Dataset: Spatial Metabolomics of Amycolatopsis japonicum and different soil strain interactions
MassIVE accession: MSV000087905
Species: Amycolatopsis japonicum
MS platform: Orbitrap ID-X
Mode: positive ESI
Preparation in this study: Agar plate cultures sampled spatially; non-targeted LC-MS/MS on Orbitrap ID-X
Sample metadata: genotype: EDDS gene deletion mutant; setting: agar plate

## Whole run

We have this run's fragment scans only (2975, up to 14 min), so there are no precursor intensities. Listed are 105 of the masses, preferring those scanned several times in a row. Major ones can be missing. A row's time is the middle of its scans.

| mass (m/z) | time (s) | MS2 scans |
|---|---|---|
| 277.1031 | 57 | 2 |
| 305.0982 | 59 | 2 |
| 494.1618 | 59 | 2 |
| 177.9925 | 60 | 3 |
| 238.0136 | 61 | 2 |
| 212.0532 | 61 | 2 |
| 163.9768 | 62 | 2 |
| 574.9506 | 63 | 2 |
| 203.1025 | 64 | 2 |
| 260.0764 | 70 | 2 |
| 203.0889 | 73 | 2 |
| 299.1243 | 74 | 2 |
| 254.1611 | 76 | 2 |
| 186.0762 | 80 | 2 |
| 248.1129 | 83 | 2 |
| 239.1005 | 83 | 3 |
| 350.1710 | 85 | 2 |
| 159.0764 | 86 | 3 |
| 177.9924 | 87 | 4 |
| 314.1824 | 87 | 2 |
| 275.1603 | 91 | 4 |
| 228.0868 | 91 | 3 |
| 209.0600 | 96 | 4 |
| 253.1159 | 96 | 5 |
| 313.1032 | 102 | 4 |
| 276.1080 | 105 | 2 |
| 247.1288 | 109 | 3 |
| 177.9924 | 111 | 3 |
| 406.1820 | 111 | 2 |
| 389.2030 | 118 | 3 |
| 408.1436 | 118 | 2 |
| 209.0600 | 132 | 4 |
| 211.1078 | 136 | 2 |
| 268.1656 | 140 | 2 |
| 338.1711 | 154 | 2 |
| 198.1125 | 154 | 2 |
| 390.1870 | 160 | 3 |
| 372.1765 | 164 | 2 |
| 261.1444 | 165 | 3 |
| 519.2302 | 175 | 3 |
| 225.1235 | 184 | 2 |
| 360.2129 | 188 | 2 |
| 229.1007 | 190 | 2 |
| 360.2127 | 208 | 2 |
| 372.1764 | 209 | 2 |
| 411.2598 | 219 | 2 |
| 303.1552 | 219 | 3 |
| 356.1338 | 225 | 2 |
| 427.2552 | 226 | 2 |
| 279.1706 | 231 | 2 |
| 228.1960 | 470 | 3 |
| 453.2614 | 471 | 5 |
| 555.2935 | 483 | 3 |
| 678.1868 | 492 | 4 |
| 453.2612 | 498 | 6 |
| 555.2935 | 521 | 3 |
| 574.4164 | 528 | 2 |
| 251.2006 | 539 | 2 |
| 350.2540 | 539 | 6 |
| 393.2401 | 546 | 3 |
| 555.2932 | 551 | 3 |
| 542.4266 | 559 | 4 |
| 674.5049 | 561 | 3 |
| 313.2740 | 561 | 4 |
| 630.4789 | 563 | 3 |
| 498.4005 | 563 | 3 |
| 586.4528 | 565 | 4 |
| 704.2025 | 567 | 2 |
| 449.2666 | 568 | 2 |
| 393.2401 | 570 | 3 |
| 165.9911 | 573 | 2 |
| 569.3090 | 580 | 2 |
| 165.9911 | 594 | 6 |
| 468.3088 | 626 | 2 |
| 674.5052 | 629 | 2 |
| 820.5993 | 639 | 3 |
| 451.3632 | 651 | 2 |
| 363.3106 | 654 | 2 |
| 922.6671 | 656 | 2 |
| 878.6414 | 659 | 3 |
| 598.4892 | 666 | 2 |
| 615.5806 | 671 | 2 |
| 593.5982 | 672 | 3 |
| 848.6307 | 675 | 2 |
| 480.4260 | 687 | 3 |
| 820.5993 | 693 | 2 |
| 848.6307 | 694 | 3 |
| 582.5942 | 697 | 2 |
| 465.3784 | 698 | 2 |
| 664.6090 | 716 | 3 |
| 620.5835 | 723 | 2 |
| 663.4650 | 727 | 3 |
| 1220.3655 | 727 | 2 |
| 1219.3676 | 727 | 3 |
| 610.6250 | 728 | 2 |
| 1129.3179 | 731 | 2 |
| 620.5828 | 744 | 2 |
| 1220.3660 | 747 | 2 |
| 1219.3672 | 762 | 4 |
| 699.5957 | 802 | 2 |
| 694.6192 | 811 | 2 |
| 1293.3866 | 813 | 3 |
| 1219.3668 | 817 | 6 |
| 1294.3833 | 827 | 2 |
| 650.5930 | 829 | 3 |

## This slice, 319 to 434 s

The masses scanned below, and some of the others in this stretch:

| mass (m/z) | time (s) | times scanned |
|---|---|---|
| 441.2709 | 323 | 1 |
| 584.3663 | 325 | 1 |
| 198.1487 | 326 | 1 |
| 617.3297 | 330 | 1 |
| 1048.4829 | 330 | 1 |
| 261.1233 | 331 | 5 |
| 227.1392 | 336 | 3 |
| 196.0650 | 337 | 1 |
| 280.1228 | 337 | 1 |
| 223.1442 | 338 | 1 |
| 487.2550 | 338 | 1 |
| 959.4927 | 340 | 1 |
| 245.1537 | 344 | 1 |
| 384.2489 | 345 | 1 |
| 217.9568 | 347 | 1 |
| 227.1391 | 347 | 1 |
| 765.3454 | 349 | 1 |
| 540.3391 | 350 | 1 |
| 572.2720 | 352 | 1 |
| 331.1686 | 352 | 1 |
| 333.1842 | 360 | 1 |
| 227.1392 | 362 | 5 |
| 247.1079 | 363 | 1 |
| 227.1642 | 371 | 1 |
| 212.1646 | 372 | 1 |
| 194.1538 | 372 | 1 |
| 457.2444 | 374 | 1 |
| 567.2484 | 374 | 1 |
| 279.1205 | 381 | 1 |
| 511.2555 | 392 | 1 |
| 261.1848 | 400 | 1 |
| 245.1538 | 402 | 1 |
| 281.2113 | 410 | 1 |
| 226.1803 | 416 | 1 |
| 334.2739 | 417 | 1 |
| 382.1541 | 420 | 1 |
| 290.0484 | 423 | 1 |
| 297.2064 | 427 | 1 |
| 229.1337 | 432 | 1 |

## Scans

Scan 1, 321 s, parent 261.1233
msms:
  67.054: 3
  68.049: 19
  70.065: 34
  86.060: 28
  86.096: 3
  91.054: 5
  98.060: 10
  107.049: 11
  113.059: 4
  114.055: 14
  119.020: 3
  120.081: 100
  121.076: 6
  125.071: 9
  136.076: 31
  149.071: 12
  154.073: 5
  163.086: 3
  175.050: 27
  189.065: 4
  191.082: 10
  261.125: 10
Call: Ion C14H17N2O3+, likely [M+H]+ of C14H16N2O3; structure open. Confidence 0.91.
Annotated peaks: 68.049 C4H6N+ | 70.065 C4H8N+ | 86.060 C4H8NO+ | 91.054 C7H7+ | 98.060 C5H8NO+ | 107.049 C7H7O+ | 113.059 C6H9O2+ | 114.055 C5H8NO2+ | 120.081 C8H10N+ | 121.076 C7H9N2+ | 125.071 C6H9N2O+ | 136.076 C8H10NO+ | 149.071 C8H9N2O+ | 175.050 C9H7N2O2+ (C5H10O lost) | 191.082 C10H11N2O2+ (C4H6O lost) | 261.125 C14H17N2O3+ precursor

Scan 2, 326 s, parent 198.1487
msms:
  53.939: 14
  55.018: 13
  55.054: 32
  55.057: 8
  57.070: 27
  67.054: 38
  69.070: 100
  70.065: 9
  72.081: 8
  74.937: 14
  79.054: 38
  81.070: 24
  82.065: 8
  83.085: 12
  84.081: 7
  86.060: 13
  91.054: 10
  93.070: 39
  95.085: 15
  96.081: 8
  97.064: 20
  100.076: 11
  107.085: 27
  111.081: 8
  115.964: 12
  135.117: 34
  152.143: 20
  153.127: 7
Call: The ion is C11H20NO2+. Confidence 0.98.
Annotated peaks: 55.018 C3H3O+ | 55.054 C4H7+ | 57.070 C4H9+ | 67.054 C5H7+ | 69.070 C5H9+ | 70.065 C4H8N+ | 72.081 C4H10N+ | 79.054 C6H7+ | 81.070 C6H9+ | 82.065 C5H8N+ | 83.085 C6H11+ | 84.081 C5H10N+ | 86.060 C4H8NO+ | 91.054 C7H7+ | 93.070 C7H9+ | 95.085 C7H11+ | 96.081 C6H10N+ | 97.064 C6H9O+ | 100.076 C5H10NO+ (C6H10O lost) | 107.085 C8H11+ (C3H9NO2 lost) | 111.081 C7H11O+ (C4H9NO lost) | 135.117 C10H15+ (CH5NO2 lost) | 152.143 C10H18N+ (CH2O2 lost) | 153.127 C10H17O+ (CH3NO lost)

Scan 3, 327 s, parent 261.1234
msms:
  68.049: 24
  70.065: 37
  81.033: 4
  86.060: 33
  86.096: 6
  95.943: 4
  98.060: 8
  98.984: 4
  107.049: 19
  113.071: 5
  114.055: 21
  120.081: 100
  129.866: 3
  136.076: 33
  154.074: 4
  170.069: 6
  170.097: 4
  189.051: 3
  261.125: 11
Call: The ion is C14H17N2O3+. Confidence 1.00. Class: Carboxylic acids and derivatives.
Annotated peaks: 68.049 C4H6N+ | 70.065 C4H8N+ | 86.060 C4H8NO+ | 86.096 C5H12N+ | 98.060 C5H8NO+ | 107.049 C7H7O+ | 113.071 C5H9N2O+ | 114.055 C5H8NO2+ | 120.081 C8H10N+ | 136.076 C8H10NO+ | 261.125 C14H17N2O3+ precursor

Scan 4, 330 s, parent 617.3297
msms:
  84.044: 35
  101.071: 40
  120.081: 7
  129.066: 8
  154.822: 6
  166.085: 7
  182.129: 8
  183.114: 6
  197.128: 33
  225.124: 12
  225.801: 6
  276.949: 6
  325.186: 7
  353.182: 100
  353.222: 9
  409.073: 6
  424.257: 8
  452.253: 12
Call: Ion C30H45N6O8+, likely [M+H]+ of C30H44N6O8; structure open. Confidence 0.98.
Annotated peaks: 84.044 C4H6NO+ | 101.071 C4H9N2O+ | 120.081 C8H10N+ | 129.066 C5H9N2O2+ | 182.129 C9H16N3O+ | 197.128 C10H17N2O2+ | 225.124 C11H17N2O3+ | 353.182 C16H25N4O5+ | 353.222 C22H29N2O2+

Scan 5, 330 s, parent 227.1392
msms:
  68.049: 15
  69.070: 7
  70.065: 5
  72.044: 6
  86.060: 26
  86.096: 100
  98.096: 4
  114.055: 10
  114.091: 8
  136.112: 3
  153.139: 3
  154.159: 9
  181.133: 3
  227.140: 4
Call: Formula C11H18N2O3, ion [M+H]+. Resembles cyclo(L-Leu-L-4-Hyp) (CC(C)CC1NC(=O)C2CC(O)CN2C1=O) but not peak for peak; possibly an isomer.
Annotated peaks: 68.049 C4H6N+ | 86.060 C4H8NO+ | 86.096 C5H12N+ | 114.055 C5H8NO2+ | 114.091 C6H12NO+ | 136.112 C9H14N+ (C2H5NO3 lost) | 153.139 C9H17N2+ (C2H2O3 lost) | 181.133 C10H17N2O+ (CH2O2 lost) | 227.140 C11H19N2O3+ precursor

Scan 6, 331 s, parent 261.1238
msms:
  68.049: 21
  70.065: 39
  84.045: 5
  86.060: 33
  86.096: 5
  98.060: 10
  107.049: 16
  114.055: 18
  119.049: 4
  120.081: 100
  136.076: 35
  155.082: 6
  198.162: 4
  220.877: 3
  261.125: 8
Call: The ion is C14H17N2O3+. Confidence 1.00.
Annotated peaks: 68.049 C4H6N+ | 70.065 C4H8N+ | 84.045 C4H6NO+ | 86.060 C4H8NO+ | 86.096 C5H12N+ | 98.060 C5H8NO+ | 107.049 C7H7O+ | 114.055 C5H8NO2+ | 120.081 C8H10N+ | 136.076 C8H10NO+ | 155.082 C7H11N2O2+ | 261.125 C14H17N2O3+ precursor

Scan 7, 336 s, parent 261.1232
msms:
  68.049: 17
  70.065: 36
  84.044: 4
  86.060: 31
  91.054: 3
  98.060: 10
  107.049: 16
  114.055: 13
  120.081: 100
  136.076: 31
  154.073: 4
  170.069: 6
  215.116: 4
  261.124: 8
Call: Ion C14H17N2O3+, likely [M+H]+ of C14H16N2O3; structure open. Confidence 0.94.
Annotated peaks: 68.049 C4H6N+ | 70.065 C4H8N+ | 84.044 C4H6NO+ | 86.060 C4H8NO+ | 98.060 C5H8NO+ | 107.049 C7H7O+ | 114.055 C5H8NO2+ | 120.081 C8H10N+ | 136.076 C8H10NO+ | 261.124 C14H17N2O3+ precursor

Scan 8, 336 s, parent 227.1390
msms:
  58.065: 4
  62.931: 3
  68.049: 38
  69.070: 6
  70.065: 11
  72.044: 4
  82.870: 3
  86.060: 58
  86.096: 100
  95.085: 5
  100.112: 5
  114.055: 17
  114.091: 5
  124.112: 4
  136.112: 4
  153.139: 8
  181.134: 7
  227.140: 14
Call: Level 3: C11H18N2O3 | [M+H]+ | cyclo(L-Leu-L-4-Hyp) or isomer | CC(C)CC1NC(=O)C2CC(O)CN2C1=O.
Annotated peaks: 68.049 C4H6N+ | 86.060 C4H8NO+ | 86.096 C5H12N+ | 114.055 C5H8NO2+ | 114.091 C6H12NO+ | 136.112 C9H14N+ (C2H5NO3 lost) | 153.139 C9H17N2+ (C2H2O3 lost) | 181.134 C10H17N2O+ (CH2O2 lost) | 227.140 C11H19N2O3+ precursor

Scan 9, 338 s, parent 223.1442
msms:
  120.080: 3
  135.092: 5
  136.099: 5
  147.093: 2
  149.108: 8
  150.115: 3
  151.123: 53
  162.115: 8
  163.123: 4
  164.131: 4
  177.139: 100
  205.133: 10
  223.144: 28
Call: The ion is C12H19N2O2+. Confidence 0.99.
Annotated peaks: 135.092 C8H11N2+ (C4H8O2 lost) | 149.108 C9H13N2+ (C3H6O2 lost) | 151.123 C9H15N2+ (C3H4O2 lost) | 163.123 C10H15N2+ (C2H4O2 lost) | 177.139 C11H17N2+ (CH2O2 lost) | 205.133 C12H17N2O+ (H2O lost) | 223.144 C12H19N2O2+ precursor

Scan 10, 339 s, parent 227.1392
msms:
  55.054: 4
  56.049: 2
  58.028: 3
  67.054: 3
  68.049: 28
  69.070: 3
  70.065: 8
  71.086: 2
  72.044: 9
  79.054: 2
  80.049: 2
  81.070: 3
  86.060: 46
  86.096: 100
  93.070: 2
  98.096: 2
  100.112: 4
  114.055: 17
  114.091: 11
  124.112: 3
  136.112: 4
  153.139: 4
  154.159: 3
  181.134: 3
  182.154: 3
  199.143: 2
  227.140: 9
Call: Level 3: C11H18N2O3 | [M+H]+ | cyclo(L-Leu-L-4-Hyp) or isomer | CC(C)CC1NC(=O)C2CC(O)CN2C1=O.
Annotated peaks: 67.054 C5H7+ | 68.049 C4H6N+ | 69.070 C5H9+ | 70.065 C4H8N+ | 72.044 C3H6NO+ | 80.049 C5H6N+ | 81.070 C6H9+ | 86.060 C4H8NO+ | 86.096 C5H12N+ | 93.070 C7H9+ | 114.055 C5H8NO2+ | 114.091 C6H12NO+ | 124.112 C8H14N+ | 136.112 C9H14N+ (C2H5NO3 lost) | 153.139 C9H17N2+ (C2H2O3 lost) | 181.134 C10H17N2O+ (CH2O2 lost) | 227.140 C11H19N2O3+ precursor

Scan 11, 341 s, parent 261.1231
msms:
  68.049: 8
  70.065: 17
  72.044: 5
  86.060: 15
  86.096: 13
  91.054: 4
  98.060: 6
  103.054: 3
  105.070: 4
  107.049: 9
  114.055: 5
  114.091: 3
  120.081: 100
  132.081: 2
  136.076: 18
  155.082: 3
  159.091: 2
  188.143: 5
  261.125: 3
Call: Ion C14H17N2O3+, likely [M+H]+ of C14H16N2O3; structure open. Confidence 0.92.
Annotated peaks: 68.049 C4H6N+ | 70.065 C4H8N+ | 72.044 C3H6NO+ | 86.060 C4H8NO+ | 86.096 C5H12N+ | 98.060 C5H8NO+ | 105.070 C8H9+ | 107.049 C7H7O+ | 114.055 C5H8NO2+ | 120.081 C8H10N+ | 136.076 C8H10NO+ | 261.125 C14H17N2O3+ precursor

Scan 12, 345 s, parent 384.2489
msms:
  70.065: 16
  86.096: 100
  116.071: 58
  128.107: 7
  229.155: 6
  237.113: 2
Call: Ion C19H34N3O5+, likely [M+H]+ of C19H33N3O5; structure open. Confidence 0.99.
Structure candidates for C19H33N3O5 [M+H]+, most likely first: 0.06 CCC(C)C(NC(C)=O)C(=O)NC(C(=O)N1CCCC1C(=O)O)C(C)CC (in silico) | 0.05 CCC(C)C(NC(C)=O)C(=O)NC(CC(C)C)C(=O)N1CCCC1C(=O)O (in silico) | 0.89 something else
Annotated peaks: 70.065 C4H8N+ | 86.096 C5H12N+ | 116.071 C5H10NO2+ | 128.107 C7H14NO+

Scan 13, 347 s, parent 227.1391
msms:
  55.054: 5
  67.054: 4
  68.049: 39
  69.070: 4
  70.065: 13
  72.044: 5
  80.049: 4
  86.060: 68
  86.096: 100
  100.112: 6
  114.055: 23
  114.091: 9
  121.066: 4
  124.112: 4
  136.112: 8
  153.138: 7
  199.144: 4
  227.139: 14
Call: Level 3: C11H18N2O3 | [M+H]+ | cyclo(L-Leu-L-4-Hyp) or isomer | CC(C)CC1NC(=O)C2CC(O)CN2C1=O.
Annotated peaks: 67.054 C5H7+ | 68.049 C4H6N+ | 69.070 C5H9+ | 70.065 C4H8N+ | 72.044 C3H6NO+ | 80.049 C5H6N+ | 86.060 C4H8NO+ | 86.096 C5H12N+ | 114.055 C5H8NO2+ | 114.091 C6H12NO+ | 124.112 C8H14N+ | 136.112 C9H14N+ (C2H5NO3 lost) | 153.138 C9H17N2+ (C2H2O3 lost) | 199.144 C10H19N2O2+ (CO lost) | 227.139 C11H19N2O3+ precursor

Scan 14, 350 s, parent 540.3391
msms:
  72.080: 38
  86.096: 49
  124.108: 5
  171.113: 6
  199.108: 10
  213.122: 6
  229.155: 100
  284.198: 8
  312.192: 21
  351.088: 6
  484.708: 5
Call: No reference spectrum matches. No confident formula. Low-mass fragments fit 171.113 C8H15N2O2+, 86.096 C5H12N+, 72.080 C4H10N+. Commonly read as 86.096 (leucine or isoleucine immonium), though other structures fit.

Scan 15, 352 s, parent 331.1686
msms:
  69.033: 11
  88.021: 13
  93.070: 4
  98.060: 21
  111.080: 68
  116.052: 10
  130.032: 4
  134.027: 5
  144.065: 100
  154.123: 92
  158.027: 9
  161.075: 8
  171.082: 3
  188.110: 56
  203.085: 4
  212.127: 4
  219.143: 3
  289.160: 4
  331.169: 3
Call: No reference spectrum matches. Formula candidates: C15H27N2O4S+ 0.80. The first would be C15H26N2O4S as [M+H]+. Under C15H27N2O4S+: fragments: 188.110 C9H18NOS+, 161.075 C6H13N2OS+, 158.027 C6H8NO2S+, 154.123 C9H16NO+, 144.065 C6H10NO3+, 134.027 C4H8NO2S+, 116.052 C5H10NS+, 111.080 C7H11O+, 98.060 C5H8NO+, 88.021 C3H6NS+, 69.033 C4H5O+.

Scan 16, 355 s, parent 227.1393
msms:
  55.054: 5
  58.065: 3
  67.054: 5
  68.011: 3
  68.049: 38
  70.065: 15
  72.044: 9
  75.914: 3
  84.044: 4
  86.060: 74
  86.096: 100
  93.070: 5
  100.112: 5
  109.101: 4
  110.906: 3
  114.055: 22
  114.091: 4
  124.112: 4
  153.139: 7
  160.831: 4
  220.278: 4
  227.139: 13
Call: [M+H]+ of C11H18N2O3. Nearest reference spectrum cyclo(L-Leu-L-4-Hyp), CC(C)CC1NC(=O)C2CC(O)CN2C1=O; the fit is partial, so an isomer is as likely.
Annotated peaks: 58.065 C3H8N+ | 67.054 C5H7+ | 68.049 C4H6N+ | 70.065 C4H8N+ | 72.044 C3H6NO+ | 86.060 C4H8NO+ | 86.096 C5H12N+ | 93.070 C7H9+ | 114.055 C5H8NO2+ | 114.091 C6H12NO+ | 124.112 C8H14N+ | 153.139 C9H17N2+ (C2H2O3 lost) | 227.139 C11H19N2O3+ precursor

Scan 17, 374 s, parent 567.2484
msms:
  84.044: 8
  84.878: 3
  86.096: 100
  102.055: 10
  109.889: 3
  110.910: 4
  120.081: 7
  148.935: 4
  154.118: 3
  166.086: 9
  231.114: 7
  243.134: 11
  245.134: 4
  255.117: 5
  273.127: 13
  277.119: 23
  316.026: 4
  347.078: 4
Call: Ion C26H39N4O8S+, likely [M+H]+ of C26H38N4O8S; structure open. Confidence 0.94.
Structure candidates for C26H38N4O8S [M+H]+, most likely first: 0.12 CSCCC(NC=O)C(=O)NC(CC(C)C)C(=O)NC(CCC(=O)O)C(=O)NC(Cc1ccccc1)C(=O)O (in silico) | 0.88 something else
Annotated peaks: 84.044 C4H6NO+ | 86.096 C5H12N+ | 102.055 C4H8NO2+ | 120.081 C8H10N+ | 166.086 C9H12NO2+ | 243.134 C11H19N2O4+ | 255.117 C20H15+

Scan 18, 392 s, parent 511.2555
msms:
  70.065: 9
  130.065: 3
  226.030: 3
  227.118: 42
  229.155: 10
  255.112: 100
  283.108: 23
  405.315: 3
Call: Ion C27H35N4O6+, likely [M+H]+ of C27H34N4O6; structure open. Confidence 0.94.
Annotated peaks: 70.065 C4H8N+ | 227.118 C14H15N2O+ | 229.155 C11H21N2O3+ | 255.112 C15H15N2O2+ | 283.108 C16H15N2O3+

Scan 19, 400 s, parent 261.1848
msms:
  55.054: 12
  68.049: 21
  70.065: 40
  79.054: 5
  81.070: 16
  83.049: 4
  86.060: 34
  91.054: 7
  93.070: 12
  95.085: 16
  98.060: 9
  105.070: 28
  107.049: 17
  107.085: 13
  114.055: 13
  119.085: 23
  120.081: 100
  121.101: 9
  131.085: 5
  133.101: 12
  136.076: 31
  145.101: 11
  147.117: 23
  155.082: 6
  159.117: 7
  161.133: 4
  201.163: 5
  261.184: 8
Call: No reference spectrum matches. No confident formula. Low-mass fragments fit 159.117 C12H15+, 147.117 C11H15+, 145.101 C11H13+, 133.101 C10H13+, 121.101 C9H13+, 119.085 C9H11+, 107.085 C8H11+, 107.049 C7H7O+, 105.070 C8H9+, 95.085 C7H11+, 93.070 C7H9+, 91.054 C7H7+, 81.070 C6H9+, 79.054 C6H7+, 70.065 C4H8N+, 68.049 C4H6N+, 55.054 C4H7+. Commonly read as 70.065 (proline immonium), though other structures fit.

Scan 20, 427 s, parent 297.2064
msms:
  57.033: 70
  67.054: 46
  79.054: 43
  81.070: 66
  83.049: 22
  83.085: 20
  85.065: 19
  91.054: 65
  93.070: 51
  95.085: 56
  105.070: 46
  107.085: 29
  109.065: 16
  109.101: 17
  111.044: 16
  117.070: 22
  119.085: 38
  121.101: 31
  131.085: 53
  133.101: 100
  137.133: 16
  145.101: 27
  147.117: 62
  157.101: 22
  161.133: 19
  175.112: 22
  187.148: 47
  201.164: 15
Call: Ion formula probably C17H29O4+. Confidence 0.84.
Annotated peaks: 57.033 C3H5O+ | 67.054 C5H7+ | 79.054 C6H7+ | 81.070 C6H9+ | 83.049 C5H7O+ | 83.085 C6H11+ | 85.065 C5H9O+ | 91.054 C7H7+ | 93.070 C7H9+ | 95.085 C7H11+ | 105.070 C8H9+ | 107.085 C8H11+ | 109.065 C7H9O+ | 109.101 C8H13+ | 111.044 C6H7O2+ | 117.070 C9H9+ | 119.085 C9H11+ | 121.101 C9H13+ | 131.085 C10H11+ | 133.101 C10H13+ | 137.133 C10H17+ | 145.101 C11H13+ | 147.117 C11H15+ | 157.101 C12H13+ | 161.133 C12H17+ | 187.148 C14H19+ | 201.164 C15H21+

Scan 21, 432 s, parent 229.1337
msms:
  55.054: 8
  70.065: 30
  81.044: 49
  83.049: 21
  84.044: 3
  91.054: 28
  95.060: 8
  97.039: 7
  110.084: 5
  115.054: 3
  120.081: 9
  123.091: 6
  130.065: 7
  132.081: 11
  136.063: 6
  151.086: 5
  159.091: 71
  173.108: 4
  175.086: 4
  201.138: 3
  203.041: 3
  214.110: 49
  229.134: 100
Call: The ion is C14H17N2O+. Confidence 1.00.
Annotated peaks: 55.054 C4H7+ | 70.065 C4H8N+ | 81.044 C4H5N2+ | 83.049 C5H7O+ | 84.044 C4H6NO+ | 91.054 C7H7+ | 95.060 C5H7N2+ | 97.039 C4H5N2O+ | 115.054 C9H7+ | 120.081 C8H10N+ | 123.091 C7H11N2+ | 130.065 C9H8N+ (C5H9NO lost) | 132.081 C9H10N+ (C5H7NO lost) | 151.086 C8H11N2O+ (C6H6 lost) | 159.091 C10H11N2+ (C4H6O lost) | 173.108 C11H13N2+ (C3H4O lost) | 175.086 C10H11N2O+ (C4H6 lost) | 201.138 C13H17N2+ (CO lost) | 214.110 C13H14N2O+• | 229.134 C14H17N2O+ precursor

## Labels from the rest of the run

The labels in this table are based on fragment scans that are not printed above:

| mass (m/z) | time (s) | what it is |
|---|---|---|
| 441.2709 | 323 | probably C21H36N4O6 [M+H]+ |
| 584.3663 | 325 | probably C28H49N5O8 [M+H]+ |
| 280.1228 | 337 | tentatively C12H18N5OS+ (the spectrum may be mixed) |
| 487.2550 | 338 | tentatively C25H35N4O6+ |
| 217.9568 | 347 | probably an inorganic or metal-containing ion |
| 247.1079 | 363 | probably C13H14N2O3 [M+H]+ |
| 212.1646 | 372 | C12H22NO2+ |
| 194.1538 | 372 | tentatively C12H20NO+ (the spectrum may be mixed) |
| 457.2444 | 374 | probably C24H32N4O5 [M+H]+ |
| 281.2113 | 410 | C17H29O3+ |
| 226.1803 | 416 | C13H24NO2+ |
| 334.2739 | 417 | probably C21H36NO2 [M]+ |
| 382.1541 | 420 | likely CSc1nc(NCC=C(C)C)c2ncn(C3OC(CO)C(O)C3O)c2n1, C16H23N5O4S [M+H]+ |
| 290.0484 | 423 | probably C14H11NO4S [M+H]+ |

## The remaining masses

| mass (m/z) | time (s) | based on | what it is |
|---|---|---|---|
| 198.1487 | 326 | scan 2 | C11H20NO2+ |
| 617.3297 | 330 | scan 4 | probably C30H44N6O8 [M+H]+ |
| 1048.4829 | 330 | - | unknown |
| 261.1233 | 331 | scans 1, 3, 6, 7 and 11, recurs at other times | probably C14H16N2O3 [M+H]+ (perhaps background, or a peak's tail) |
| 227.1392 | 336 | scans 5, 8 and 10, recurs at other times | tentatively cyclo(L-Leu-L-4-Hyp) or an isomer, C11H18N2O3 [M+H]+ (perhaps background, or a peak's tail) |
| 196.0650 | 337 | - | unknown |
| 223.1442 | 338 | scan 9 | C12H19N2O2+ |
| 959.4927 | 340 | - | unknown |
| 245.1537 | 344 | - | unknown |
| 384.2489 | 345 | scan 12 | probably C19H33N3O5 [M+H]+ |
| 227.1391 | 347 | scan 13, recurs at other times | tentatively cyclo(L-Leu-L-4-Hyp) or an isomer, C11H18N2O3 [M+H]+ (perhaps background, or a peak's tail) |
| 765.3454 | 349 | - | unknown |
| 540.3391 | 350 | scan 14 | unknown |
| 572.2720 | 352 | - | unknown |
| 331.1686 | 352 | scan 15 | unknown |
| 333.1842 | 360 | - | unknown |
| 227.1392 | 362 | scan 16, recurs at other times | tentatively cyclo(L-Leu-L-4-Hyp) or an isomer, C11H18N2O3 [M+H]+ (perhaps background, or a peak's tail) |
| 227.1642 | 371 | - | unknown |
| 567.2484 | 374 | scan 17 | probably C26H38N4O8S [M+H]+ |
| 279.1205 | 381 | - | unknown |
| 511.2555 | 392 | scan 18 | probably C27H34N4O6 [M+H]+ |
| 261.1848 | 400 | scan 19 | unknown |
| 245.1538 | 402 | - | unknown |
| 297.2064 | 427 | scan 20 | tentatively C17H29O4+ |
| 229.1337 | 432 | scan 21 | C14H17N2O+ |